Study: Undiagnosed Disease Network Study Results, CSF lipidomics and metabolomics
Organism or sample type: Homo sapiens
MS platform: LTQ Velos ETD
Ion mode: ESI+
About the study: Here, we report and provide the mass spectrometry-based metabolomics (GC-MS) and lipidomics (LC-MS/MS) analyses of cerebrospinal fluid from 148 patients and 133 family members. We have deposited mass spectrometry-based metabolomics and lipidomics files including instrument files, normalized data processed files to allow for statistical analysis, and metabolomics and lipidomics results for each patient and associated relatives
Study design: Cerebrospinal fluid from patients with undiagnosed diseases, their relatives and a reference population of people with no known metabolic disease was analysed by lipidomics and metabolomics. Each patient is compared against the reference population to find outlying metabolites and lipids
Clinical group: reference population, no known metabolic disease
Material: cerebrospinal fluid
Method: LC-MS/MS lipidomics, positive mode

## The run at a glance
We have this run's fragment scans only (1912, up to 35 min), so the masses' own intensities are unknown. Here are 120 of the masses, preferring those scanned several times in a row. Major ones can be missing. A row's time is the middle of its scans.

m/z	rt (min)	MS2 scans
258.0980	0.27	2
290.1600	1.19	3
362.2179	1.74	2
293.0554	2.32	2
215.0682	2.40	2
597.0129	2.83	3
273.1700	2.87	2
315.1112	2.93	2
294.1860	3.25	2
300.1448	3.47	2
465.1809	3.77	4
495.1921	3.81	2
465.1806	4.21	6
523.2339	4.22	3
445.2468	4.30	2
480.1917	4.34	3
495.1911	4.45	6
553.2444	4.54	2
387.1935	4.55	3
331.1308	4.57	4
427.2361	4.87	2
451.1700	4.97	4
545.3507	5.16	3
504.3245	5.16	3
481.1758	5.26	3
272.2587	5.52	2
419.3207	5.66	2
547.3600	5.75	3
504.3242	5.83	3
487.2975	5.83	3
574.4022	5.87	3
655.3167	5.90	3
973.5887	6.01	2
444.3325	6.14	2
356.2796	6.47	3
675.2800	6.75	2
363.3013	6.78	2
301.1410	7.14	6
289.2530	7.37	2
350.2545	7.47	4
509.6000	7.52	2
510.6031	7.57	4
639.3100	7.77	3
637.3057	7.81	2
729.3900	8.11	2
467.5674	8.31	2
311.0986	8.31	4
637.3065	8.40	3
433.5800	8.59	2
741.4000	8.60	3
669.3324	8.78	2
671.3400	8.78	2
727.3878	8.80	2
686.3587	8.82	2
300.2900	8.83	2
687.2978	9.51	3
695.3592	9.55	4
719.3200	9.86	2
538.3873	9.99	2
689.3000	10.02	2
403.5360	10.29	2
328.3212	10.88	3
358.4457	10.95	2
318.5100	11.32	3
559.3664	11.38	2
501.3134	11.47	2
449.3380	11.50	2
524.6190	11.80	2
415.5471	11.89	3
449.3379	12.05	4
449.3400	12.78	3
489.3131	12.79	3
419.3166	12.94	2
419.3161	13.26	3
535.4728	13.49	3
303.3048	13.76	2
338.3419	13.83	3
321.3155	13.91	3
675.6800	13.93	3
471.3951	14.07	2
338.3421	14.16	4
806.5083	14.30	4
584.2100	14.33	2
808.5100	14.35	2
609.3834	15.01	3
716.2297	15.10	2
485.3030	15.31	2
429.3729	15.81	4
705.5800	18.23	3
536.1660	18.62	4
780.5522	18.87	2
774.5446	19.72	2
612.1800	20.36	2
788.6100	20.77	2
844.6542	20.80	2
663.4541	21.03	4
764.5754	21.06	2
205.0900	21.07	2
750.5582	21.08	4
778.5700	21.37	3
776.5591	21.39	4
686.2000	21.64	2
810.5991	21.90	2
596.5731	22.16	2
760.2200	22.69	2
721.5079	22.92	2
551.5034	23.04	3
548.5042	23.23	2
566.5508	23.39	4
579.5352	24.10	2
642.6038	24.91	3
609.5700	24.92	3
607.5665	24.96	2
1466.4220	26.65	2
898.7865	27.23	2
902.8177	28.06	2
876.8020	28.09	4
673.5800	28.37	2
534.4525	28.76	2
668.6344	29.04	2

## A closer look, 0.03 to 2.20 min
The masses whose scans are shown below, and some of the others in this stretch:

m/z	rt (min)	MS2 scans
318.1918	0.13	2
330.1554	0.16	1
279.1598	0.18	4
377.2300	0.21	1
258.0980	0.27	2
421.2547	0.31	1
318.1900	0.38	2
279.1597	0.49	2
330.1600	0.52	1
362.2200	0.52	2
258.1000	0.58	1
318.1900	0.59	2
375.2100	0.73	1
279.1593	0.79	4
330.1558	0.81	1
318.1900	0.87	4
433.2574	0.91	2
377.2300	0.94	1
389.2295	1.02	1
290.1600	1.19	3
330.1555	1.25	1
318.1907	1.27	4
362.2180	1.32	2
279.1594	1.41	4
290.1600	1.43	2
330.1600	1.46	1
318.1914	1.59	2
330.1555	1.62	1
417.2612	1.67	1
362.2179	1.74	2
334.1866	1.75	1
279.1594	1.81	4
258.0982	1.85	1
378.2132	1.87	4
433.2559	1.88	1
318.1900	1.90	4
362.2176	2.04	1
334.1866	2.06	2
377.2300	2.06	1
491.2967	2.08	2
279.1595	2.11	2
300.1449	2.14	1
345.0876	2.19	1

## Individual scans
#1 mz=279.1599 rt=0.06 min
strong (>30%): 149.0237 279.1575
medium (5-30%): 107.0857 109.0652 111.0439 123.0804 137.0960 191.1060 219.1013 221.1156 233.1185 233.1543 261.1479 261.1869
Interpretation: C16H23O4+; most likely C16H22O4 as [M+H]+. No structure assigned.
Peaks:
- 107.0857 C8H11+
- 109.0652 C7H9O+
- 111.0439 C6H7O2+
- 123.0804 C8H11O+
- 137.0960 C9H13O+
- 149.0237 C8H5O3+
- 191.1060 C12H15O2+ (loss of C4H8O2)
- 219.1013 C13H15O3+ (loss of C3H8O)
- 233.1185 C14H17O3+ (loss of C2H6O)
- 233.1543 C15H21O2+ (loss of CH2O2)
- 261.1479 C16H21O3+ (loss of H2O)
- 279.1575 precursor
Candidates for C16H22O4 [M+H]+, with the chance of each:
- 17% Dibutyl phthalate, CCCCOC(=O)c1ccccc1C(=O)OCCCC
- 4% Octyl hydrogen phthalate, CCCCCCCCOC(=O)c1ccccc1C(=O)O
- 79% none of these

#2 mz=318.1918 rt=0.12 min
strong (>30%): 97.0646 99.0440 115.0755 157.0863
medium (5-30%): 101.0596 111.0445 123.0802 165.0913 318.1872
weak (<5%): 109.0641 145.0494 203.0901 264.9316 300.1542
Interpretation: C15H28NO6+; most likely C15H24O6 as [M+NH4]+. No structure assigned.
Peaks:
- 97.0646 C6H9O+
- 99.0440 C5H7O2+
- 101.0596 C5H9O2+
- 109.0641 C7H9O+
- 111.0445 C6H7O2+
- 115.0755 C6H11O2+
- 123.0802 C8H11O+
- 145.0494 C6H9O4+
- 157.0863 C8H13O3+
- 165.0913 C10H13O2+

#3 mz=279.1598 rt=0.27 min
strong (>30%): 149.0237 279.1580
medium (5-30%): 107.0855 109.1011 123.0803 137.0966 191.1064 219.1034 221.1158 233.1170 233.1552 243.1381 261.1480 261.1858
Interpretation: C16H23O4+; most likely C16H22O4 as [M+H]+. No structure assigned.
Peaks:
- 107.0855 C8H11+
- 109.1011 C8H13+
- 123.0803 C8H11O+
- 137.0966 C9H13O+
- 149.0237 C8H5O3+
- 191.1064 C12H15O2+ (loss of C4H8O2)
- 233.1170 C14H17O3+ (loss of C2H6O)
- 243.1381 C16H19O2+ (loss of 2 H2O)
- 261.1480 C16H21O3+ (loss of H2O)
- 279.1580 precursor
Candidates for C16H22O4 [M+H]+, with the chance of each:
- 17% Dibutyl phthalate, CCCCOC(=O)c1ccccc1C(=O)OCCCC
- 83% none of these

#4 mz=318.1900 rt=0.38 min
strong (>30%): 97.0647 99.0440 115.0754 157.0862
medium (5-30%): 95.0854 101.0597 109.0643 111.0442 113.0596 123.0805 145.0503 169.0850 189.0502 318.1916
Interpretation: C15H28NO6+; most likely C15H24O6 as [M+NH4]+. No structure assigned.
Peaks:
- 95.0854 C7H11+
- 97.0647 C6H9O+
- 99.0440 C5H7O2+
- 101.0597 C5H9O2+
- 109.0643 C7H9O+
- 111.0442 C6H7O2+
- 113.0596 C6H9O2+
- 115.0754 C6H11O2+
- 123.0805 C8H11O+
- 145.0503 C6H9O4+
- 157.0862 C8H13O3+
- 318.1916 precursor

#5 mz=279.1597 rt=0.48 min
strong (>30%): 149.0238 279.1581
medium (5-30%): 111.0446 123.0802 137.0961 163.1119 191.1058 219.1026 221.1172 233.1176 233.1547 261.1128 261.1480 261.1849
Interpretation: Ion formula C16H23O4+; adduct and structure open.
Peaks:
- 111.0446 C6H7O2+
- 123.0802 C8H11O+
- 137.0961 C9H13O+
- 149.0238 C8H5O3+
- 163.1119 C11H15O+
- 219.1026 C13H15O3+ (loss of C3H8O)
- 221.1172 C13H17O3+ (loss of C3H6O)
- 233.1176 C14H17O3+ (loss of C2H6O)
- 233.1547 C15H21O2+ (loss of CH2O2)
- 261.1480 C16H21O3+ (loss of H2O)
- 279.1581 precursor

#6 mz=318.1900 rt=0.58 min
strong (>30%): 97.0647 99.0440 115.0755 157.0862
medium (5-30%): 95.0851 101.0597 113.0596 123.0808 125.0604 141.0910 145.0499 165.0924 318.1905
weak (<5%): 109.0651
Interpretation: C15H28NO6+; most likely C15H24O6 as [M+NH4]+. No structure assigned.
Peaks:
- 95.0851 C7H11+
- 97.0647 C6H9O+
- 99.0440 C5H7O2+
- 101.0597 C5H9O2+
- 109.0651 C7H9O+
- 113.0596 C6H9O2+
- 115.0755 C6H11O2+
- 123.0808 C8H11O+
- 125.0604 C7H9O2+
- 141.0910 C8H13O2+
- 145.0499 C6H9O4+
- 157.0862 C8H13O3+
- 318.1905 precursor

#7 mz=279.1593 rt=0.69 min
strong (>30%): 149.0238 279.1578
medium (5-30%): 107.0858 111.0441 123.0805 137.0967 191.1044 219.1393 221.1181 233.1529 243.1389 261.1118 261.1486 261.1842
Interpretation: C16H23O4+; most likely C16H22O4 as [M+H]+. No structure assigned.
Peaks:
- 107.0858 C8H11+
- 111.0441 C6H7O2+
- 123.0805 C8H11O+
- 137.0967 C9H13O+
- 149.0238 C8H5O3+
- 219.1393 C14H19O2+ (loss of C2H4O2)
- 221.1181 C13H17O3+ (loss of C3H6O)
- 243.1389 C16H19O2+ (loss of 2 H2O)
- 261.1486 C16H21O3+ (loss of H2O)
- 279.1578 precursor
Candidates for C16H22O4 [M+H]+, with the chance of each:
- 14% Dibutyl phthalate, CCCCOC(=O)c1ccccc1C(=O)OCCCC
- 5% bis(prop-2-enyl) (2E,3E)-2,3-di(propylidene)butanedioate, C=CCOC(=O)C(=CCC)C(=CCC)C(=O)OCC=C
- 81% none of these

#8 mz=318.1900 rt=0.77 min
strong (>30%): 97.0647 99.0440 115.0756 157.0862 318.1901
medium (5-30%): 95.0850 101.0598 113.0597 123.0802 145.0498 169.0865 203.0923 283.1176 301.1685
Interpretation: C15H28NO6+; most likely C15H24O6 as [M+NH4]+. No structure assigned.
Peaks:
- 95.0850 C7H11+
- 97.0647 C6H9O+
- 99.0440 C5H7O2+
- 101.0598 C5H9O2+
- 113.0597 C6H9O2+
- 115.0756 C6H11O2+
- 123.0802 C8H11O+
- 145.0498 C6H9O4+
- 157.0862 C8H13O3+
- 169.0865 C9H13O3+
- 203.0923 C9H15O5+
- 318.1901 precursor

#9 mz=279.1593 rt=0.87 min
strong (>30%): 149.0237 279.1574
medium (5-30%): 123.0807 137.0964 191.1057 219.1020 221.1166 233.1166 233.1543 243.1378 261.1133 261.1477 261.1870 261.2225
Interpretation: C16H23O4+; most likely C16H22O4 as [M+H]+. No structure assigned.
Peaks:
- 123.0807 C8H11O+
- 137.0964 C9H13O+
- 149.0237 C8H5O3+
- 219.1020 C13H15O3+ (loss of C3H8O)
- 221.1166 C13H17O3+ (loss of C3H6O)
- 233.1543 C15H21O2+ (loss of CH2O2)
- 243.1378 C16H19O2+ (loss of 2 H2O)
- 279.1574 precursor
Candidates for C16H22O4 [M+H]+, with the chance of each:
- 14% Dibutyl phthalate, CCCCOC(=O)c1ccccc1C(=O)OCCCC
- 4% Octyl hydrogen phthalate, CCCCCCCCOC(=O)c1ccccc1C(=O)O
- 82% none of these

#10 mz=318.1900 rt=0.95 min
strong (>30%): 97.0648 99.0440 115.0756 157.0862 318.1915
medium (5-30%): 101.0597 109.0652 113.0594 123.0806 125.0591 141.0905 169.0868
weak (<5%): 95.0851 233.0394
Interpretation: C15H28NO6+; most likely C15H24O6 as [M+NH4]+. No structure assigned.
Peaks:
- 95.0851 C7H11+
- 97.0648 C6H9O+
- 99.0440 C5H7O2+
- 101.0597 C5H9O2+
- 109.0652 C7H9O+
- 113.0594 C6H9O2+
- 115.0756 C6H11O2+
- 123.0806 C8H11O+
- 125.0591 C7H9O2+
- 141.0905 C8H13O2+
- 157.0862 C8H13O3+
- 169.0868 C9H13O3+
- 318.1915 precursor

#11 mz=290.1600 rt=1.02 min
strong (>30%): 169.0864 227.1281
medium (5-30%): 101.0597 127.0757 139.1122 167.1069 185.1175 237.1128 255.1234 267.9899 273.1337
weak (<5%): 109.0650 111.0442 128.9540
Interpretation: Ion formula C13H24NO6+; adduct and structure open.
Peaks:
- 101.0597 C5H9O2+
- 127.0757 C7H11O2+
- 139.1122 C9H15O+
- 167.1069 C10H15O2+
- 169.0864 C9H13O3+
- 185.1175 C10H17O3+
- 227.1281 C12H19O4+ (loss of CH5NO2)
- 237.1128 C13H17O4+ (loss of 2 H2O + NH3)
- 255.1234 C13H19O5+ (loss of H2O + NH3)
- 273.1337 C13H21O6+ (loss of NH3)

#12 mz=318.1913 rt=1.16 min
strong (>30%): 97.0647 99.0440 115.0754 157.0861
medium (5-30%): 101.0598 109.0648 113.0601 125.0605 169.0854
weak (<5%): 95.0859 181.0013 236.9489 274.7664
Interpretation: C15H28NO6+; most likely C15H24O6 as [M+NH4]+. No structure assigned.
Peaks:
- 97.0647 C6H9O+
- 99.0440 C5H7O2+
- 101.0598 C5H9O2+
- 109.0648 C7H9O+
- 113.0601 C6H9O2+
- 115.0754 C6H11O2+
- 125.0605 C7H9O2+
- 157.0861 C8H13O3+
- 169.0854 C9H13O3+

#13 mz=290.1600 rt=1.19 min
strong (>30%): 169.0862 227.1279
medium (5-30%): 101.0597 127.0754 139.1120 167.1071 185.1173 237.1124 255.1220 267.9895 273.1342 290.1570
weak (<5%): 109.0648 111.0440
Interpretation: Ion formula C13H24NO6+; adduct and structure open.
Peaks:
- 101.0597 C5H9O2+
- 109.0648 C7H9O+
- 111.0440 C6H7O2+
- 127.0754 C7H11O2+
- 139.1120 C9H15O+
- 167.1071 C10H15O2+
- 169.0862 C9H13O3+
- 185.1173 C10H17O3+
- 227.1279 C12H19O4+ (loss of CH5NO2)
- 237.1124 C13H17O4+ (loss of 2 H2O + NH3)
- 273.1342 C13H21O6+ (loss of NH3)
- 290.1570 precursor

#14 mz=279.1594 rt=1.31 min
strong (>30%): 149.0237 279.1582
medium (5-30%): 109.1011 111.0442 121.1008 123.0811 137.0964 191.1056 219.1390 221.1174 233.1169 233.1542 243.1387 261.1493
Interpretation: Ion formula C16H23O4+; adduct and structure open.
Peaks:
- 109.1011 C8H13+
- 111.0442 C6H7O2+
- 121.1008 C9H13+
- 123.0811 C8H11O+
- 137.0964 C9H13O+
- 149.0237 C8H5O3+
- 219.1390 C14H19O2+ (loss of C2H4O2)
- 221.1174 C13H17O3+ (loss of C3H6O)
- 233.1169 C14H17O3+ (loss of C2H6O)
- 233.1542 C15H21O2+ (loss of CH2O2)
- 243.1387 C16H19O2+ (loss of 2 H2O)
- 261.1493 C16H21O3+ (loss of H2O)
- 279.1582 precursor

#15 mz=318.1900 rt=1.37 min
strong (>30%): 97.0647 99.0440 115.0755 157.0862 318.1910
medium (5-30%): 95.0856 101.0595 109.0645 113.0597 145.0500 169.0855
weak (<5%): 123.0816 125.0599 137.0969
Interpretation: C15H28NO6+; most likely C15H24O6 as [M+NH4]+. No structure assigned.
Peaks:
- 95.0856 C7H11+
- 97.0647 C6H9O+
- 99.0440 C5H7O2+
- 101.0595 C5H9O2+
- 109.0645 C7H9O+
- 113.0597 C6H9O2+
- 115.0755 C6H11O2+
- 123.0816 C8H11O+
- 137.0969 C9H13O+
- 145.0500 C6H9O4+
- 157.0862 C8H13O3+
- 169.0855 C9H13O3+
- 318.1910 precursor

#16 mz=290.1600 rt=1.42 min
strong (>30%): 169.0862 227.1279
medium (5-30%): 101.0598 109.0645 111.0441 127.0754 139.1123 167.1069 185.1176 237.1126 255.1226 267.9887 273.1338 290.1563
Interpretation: Ion formula C13H24NO6+; adduct and structure open.
Peaks:
- 101.0598 C5H9O2+
- 109.0645 C7H9O+
- 111.0441 C6H7O2+
- 127.0754 C7H11O2+
- 139.1123 C9H15O+
- 167.1069 C10H15O2+
- 169.0862 C9H13O3+
- 185.1176 C10H17O3+
- 227.1279 C12H19O4+ (loss of CH5NO2)
- 237.1126 C13H17O4+ (loss of 2 H2O + NH3)
- 255.1226 C13H19O5+ (loss of H2O + NH3)
- 273.1338 C13H21O6+ (loss of NH3)

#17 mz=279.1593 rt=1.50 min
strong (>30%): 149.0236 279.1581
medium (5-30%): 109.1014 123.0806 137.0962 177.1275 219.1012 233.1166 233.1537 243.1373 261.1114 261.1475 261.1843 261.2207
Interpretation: C16H23O4+; most likely C16H22O4 as [M+H]+. No structure assigned.
Peaks:
- 109.1014 C8H13+
- 123.0806 C8H11O+
- 137.0962 C9H13O+
- 149.0236 C8H5O3+
- 177.1275 C12H17O+
- 219.1012 C13H15O3+ (loss of C3H8O)
- 233.1537 C15H21O2+ (loss of CH2O2)
- 279.1581 precursor
Candidates for C16H22O4 [M+H]+, with the chance of each:
- 17% Dibutyl phthalate, CCCCOC(=O)c1ccccc1C(=O)OCCCC
- 6% Octyl hydrogen phthalate, CCCCCCCCOC(=O)c1ccccc1C(=O)O
- 77% none of these

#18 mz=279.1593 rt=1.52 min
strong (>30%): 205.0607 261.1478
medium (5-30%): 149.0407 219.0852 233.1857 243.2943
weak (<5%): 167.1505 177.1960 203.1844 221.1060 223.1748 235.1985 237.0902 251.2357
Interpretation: Best ion formula, uncertain: C16H23O4+. Much of the strong signal is not assigned to this ion.

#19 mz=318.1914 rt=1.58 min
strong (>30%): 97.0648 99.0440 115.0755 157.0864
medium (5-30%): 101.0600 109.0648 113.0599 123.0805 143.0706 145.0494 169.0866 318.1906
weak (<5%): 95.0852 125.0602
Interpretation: C15H28NO6+; most likely C15H24O6 as [M+NH4]+. No structure assigned.
Peaks:
- 95.0852 C7H11+
- 97.0648 C6H9O+
- 99.0440 C5H7O2+
- 101.0600 C5H9O2+
- 109.0648 C7H9O+
- 113.0599 C6H9O2+
- 115.0755 C6H11O2+
- 123.0805 C8H11O+
- 125.0602 C7H9O2+
- 143.0706 C7H11O3+
- 145.0494 C6H9O4+
- 157.0864 C8H13O3+
- 169.0866 C9H13O3+
- 318.1906 precursor

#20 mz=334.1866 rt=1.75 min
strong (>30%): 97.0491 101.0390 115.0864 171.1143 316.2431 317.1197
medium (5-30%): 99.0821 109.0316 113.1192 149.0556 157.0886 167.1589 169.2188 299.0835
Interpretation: By mass alone: 115.0864 C5H11N2O+, 101.0390 C8H5+. Formula: undetermined. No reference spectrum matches.

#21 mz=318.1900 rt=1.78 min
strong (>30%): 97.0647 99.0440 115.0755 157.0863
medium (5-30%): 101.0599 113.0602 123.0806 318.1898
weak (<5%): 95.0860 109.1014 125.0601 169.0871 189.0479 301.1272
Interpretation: C15H28NO6+; most likely C15H24O6 as [M+NH4]+. No structure assigned.
Peaks:
- 95.0860 C7H11+
- 97.0647 C6H9O+
- 99.0440 C5H7O2+
- 101.0599 C5H9O2+
- 113.0602 C6H9O2+
- 115.0755 C6H11O2+
- 123.0806 C8H11O+
- 125.0601 C7H9O2+
- 157.0863 C8H13O3+
- 169.0871 C9H13O3+
- 318.1898 precursor

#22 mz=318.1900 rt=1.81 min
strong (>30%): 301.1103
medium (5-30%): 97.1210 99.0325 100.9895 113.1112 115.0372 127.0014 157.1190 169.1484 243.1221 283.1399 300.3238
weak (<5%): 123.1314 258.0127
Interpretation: Ion formula C15H28NO6+; adduct and structure open. A better scan would help confirm this. Much of the strong signal is not assigned to this ion.

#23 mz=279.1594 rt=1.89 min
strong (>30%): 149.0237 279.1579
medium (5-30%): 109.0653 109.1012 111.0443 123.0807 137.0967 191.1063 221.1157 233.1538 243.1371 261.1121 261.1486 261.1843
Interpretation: Ion formula C16H23O4+; adduct and structure open.
Peaks:
- 109.0653 C7H9O+
- 109.1012 C8H13+
- 111.0443 C6H7O2+
- 123.0807 C8H11O+
- 137.0967 C9H13O+
- 149.0237 C8H5O3+
- 191.1063 C12H15O2+ (loss of C4H8O2)
- 233.1538 C15H21O2+ (loss of CH2O2)
- 261.1486 C16H21O3+ (loss of H2O)
- 279.1579 precursor

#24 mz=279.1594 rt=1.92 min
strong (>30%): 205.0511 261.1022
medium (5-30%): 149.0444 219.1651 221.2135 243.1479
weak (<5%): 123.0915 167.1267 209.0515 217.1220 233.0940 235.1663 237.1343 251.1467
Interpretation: Best ion formula, uncertain: C16H23O4+. A better scan would help confirm this. Much of the strong signal is not assigned to this ion.

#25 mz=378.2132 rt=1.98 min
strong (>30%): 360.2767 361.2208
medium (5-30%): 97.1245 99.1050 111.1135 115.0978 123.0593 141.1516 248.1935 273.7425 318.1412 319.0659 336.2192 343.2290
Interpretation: Best ion formula, uncertain: C17H32NO8+. A better scan would help confirm this. Much of the strong signal is not assigned to this ion.

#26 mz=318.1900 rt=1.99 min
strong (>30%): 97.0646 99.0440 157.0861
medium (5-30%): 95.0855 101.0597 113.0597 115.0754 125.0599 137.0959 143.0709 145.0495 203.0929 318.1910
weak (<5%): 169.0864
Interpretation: C15H28NO6+; most likely C15H24O6 as [M+NH4]+. No structure assigned.
Peaks:
- 95.0855 C7H11+
- 97.0646 C6H9O+
- 99.0440 C5H7O2+
- 101.0597 C5H9O2+
- 113.0597 C6H9O2+
- 115.0754 C6H11O2+
- 125.0599 C7H9O2+
- 137.0959 C9H13O+
- 143.0709 C7H11O3+
- 145.0495 C6H9O4+
- 157.0861 C8H13O3+
- 169.0864 C9H13O3+
- 318.1910 precursor

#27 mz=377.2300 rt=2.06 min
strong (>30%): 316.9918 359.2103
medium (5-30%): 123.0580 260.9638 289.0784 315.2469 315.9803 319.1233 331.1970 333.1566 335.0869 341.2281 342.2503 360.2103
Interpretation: Best ion formula, uncertain: C20H34NaO5+. A better scan would help confirm this. Much of the strong signal is not assigned to this ion.

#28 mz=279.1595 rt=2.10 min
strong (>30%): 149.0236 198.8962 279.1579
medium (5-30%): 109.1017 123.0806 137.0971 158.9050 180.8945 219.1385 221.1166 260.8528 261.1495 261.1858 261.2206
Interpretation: Ion formula C16H23O4+; adduct and structure open.
Peaks:
- 109.1017 C8H13+
- 123.0806 C8H11O+
- 137.0971 C9H13O+
- 149.0236 C8H5O3+
- 219.1385 C14H19O2+ (loss of C2H4O2)
- 221.1166 C13H17O3+ (loss of C3H6O)
- 261.1495 C16H21O3+ (loss of H2O)
- 279.1579 precursor
Candidates for C16H22O4 [M+H]+, with the chance of each:
- 4% Octyl hydrogen phthalate, CCCCCCCCOC(=O)c1ccccc1C(=O)O
- 3% Dibutyl phthalate, CCCCOC(=O)c1ccccc1C(=O)OCCCC
- 3% Diisobutyl phthalate, CC(C)COC(=O)c1ccccc1C(=O)OCC(C)C
- 90% none of these

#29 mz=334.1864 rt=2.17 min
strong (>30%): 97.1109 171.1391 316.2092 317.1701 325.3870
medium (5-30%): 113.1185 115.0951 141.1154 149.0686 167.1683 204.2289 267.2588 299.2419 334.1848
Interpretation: Ion formula C15H28NO7+; adduct and structure open. A better scan would help confirm this. Much of the strong signal is not assigned to this ion.

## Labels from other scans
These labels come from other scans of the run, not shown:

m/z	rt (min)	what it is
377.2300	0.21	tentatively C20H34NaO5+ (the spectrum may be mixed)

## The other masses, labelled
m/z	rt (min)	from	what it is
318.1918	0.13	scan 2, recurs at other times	probably C15H24O6 [M+NH4]+ (perhaps background, or a peak's tail)
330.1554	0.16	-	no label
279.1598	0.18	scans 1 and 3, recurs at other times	probably C16H22O4 [M+H]+ (perhaps background, or a peak's tail)
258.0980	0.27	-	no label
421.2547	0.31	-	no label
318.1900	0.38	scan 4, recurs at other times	probably C15H24O6 [M+NH4]+ (perhaps background, or a peak's tail)
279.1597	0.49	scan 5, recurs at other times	C16H23O4+ (perhaps background, or a peak's tail)
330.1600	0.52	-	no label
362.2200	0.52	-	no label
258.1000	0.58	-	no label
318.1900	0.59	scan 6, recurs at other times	probably C15H24O6 [M+NH4]+ (perhaps background, or a peak's tail)
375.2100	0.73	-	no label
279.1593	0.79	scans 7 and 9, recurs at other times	probably C16H22O4 [M+H]+ (perhaps background, or a peak's tail)
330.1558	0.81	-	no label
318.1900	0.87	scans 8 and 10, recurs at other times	probably C15H24O6 [M+NH4]+ (perhaps background, or a peak's tail)
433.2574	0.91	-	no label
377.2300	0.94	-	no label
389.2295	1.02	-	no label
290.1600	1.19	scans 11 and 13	C13H24NO6+
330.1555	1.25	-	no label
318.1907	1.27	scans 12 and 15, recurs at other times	probably C15H24O6 [M+NH4]+ (perhaps background, or a peak's tail)
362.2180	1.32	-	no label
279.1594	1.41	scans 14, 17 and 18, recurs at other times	probably C16H22O4 [M+H]+ (perhaps background, or a peak's tail)
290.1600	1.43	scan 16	C13H24NO6+
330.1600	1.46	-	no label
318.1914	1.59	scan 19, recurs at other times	probably C15H24O6 [M+NH4]+ (perhaps background, or a peak's tail)
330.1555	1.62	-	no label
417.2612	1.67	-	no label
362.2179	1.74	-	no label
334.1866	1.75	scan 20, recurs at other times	no label (perhaps background, or a peak's tail)
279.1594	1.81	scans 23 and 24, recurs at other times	C16H23O4+ (perhaps background, or a peak's tail)
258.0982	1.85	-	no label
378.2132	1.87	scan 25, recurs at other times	tentatively C17H32NO8+ (the spectrum may be mixed) (perhaps background, or a peak's tail)
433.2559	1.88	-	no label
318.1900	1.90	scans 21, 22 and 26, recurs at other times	probably C15H24O6 [M+NH4]+ (perhaps background, or a peak's tail)
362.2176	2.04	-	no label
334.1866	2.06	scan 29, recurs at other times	probably C15H28NO7+ (the spectrum may be mixed) (perhaps background, or a peak's tail)
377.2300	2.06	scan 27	tentatively C20H34NaO5+ (the spectrum may be mixed)
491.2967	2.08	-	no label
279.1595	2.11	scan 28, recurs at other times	C16H23O4+ (perhaps background, or a peak's tail)
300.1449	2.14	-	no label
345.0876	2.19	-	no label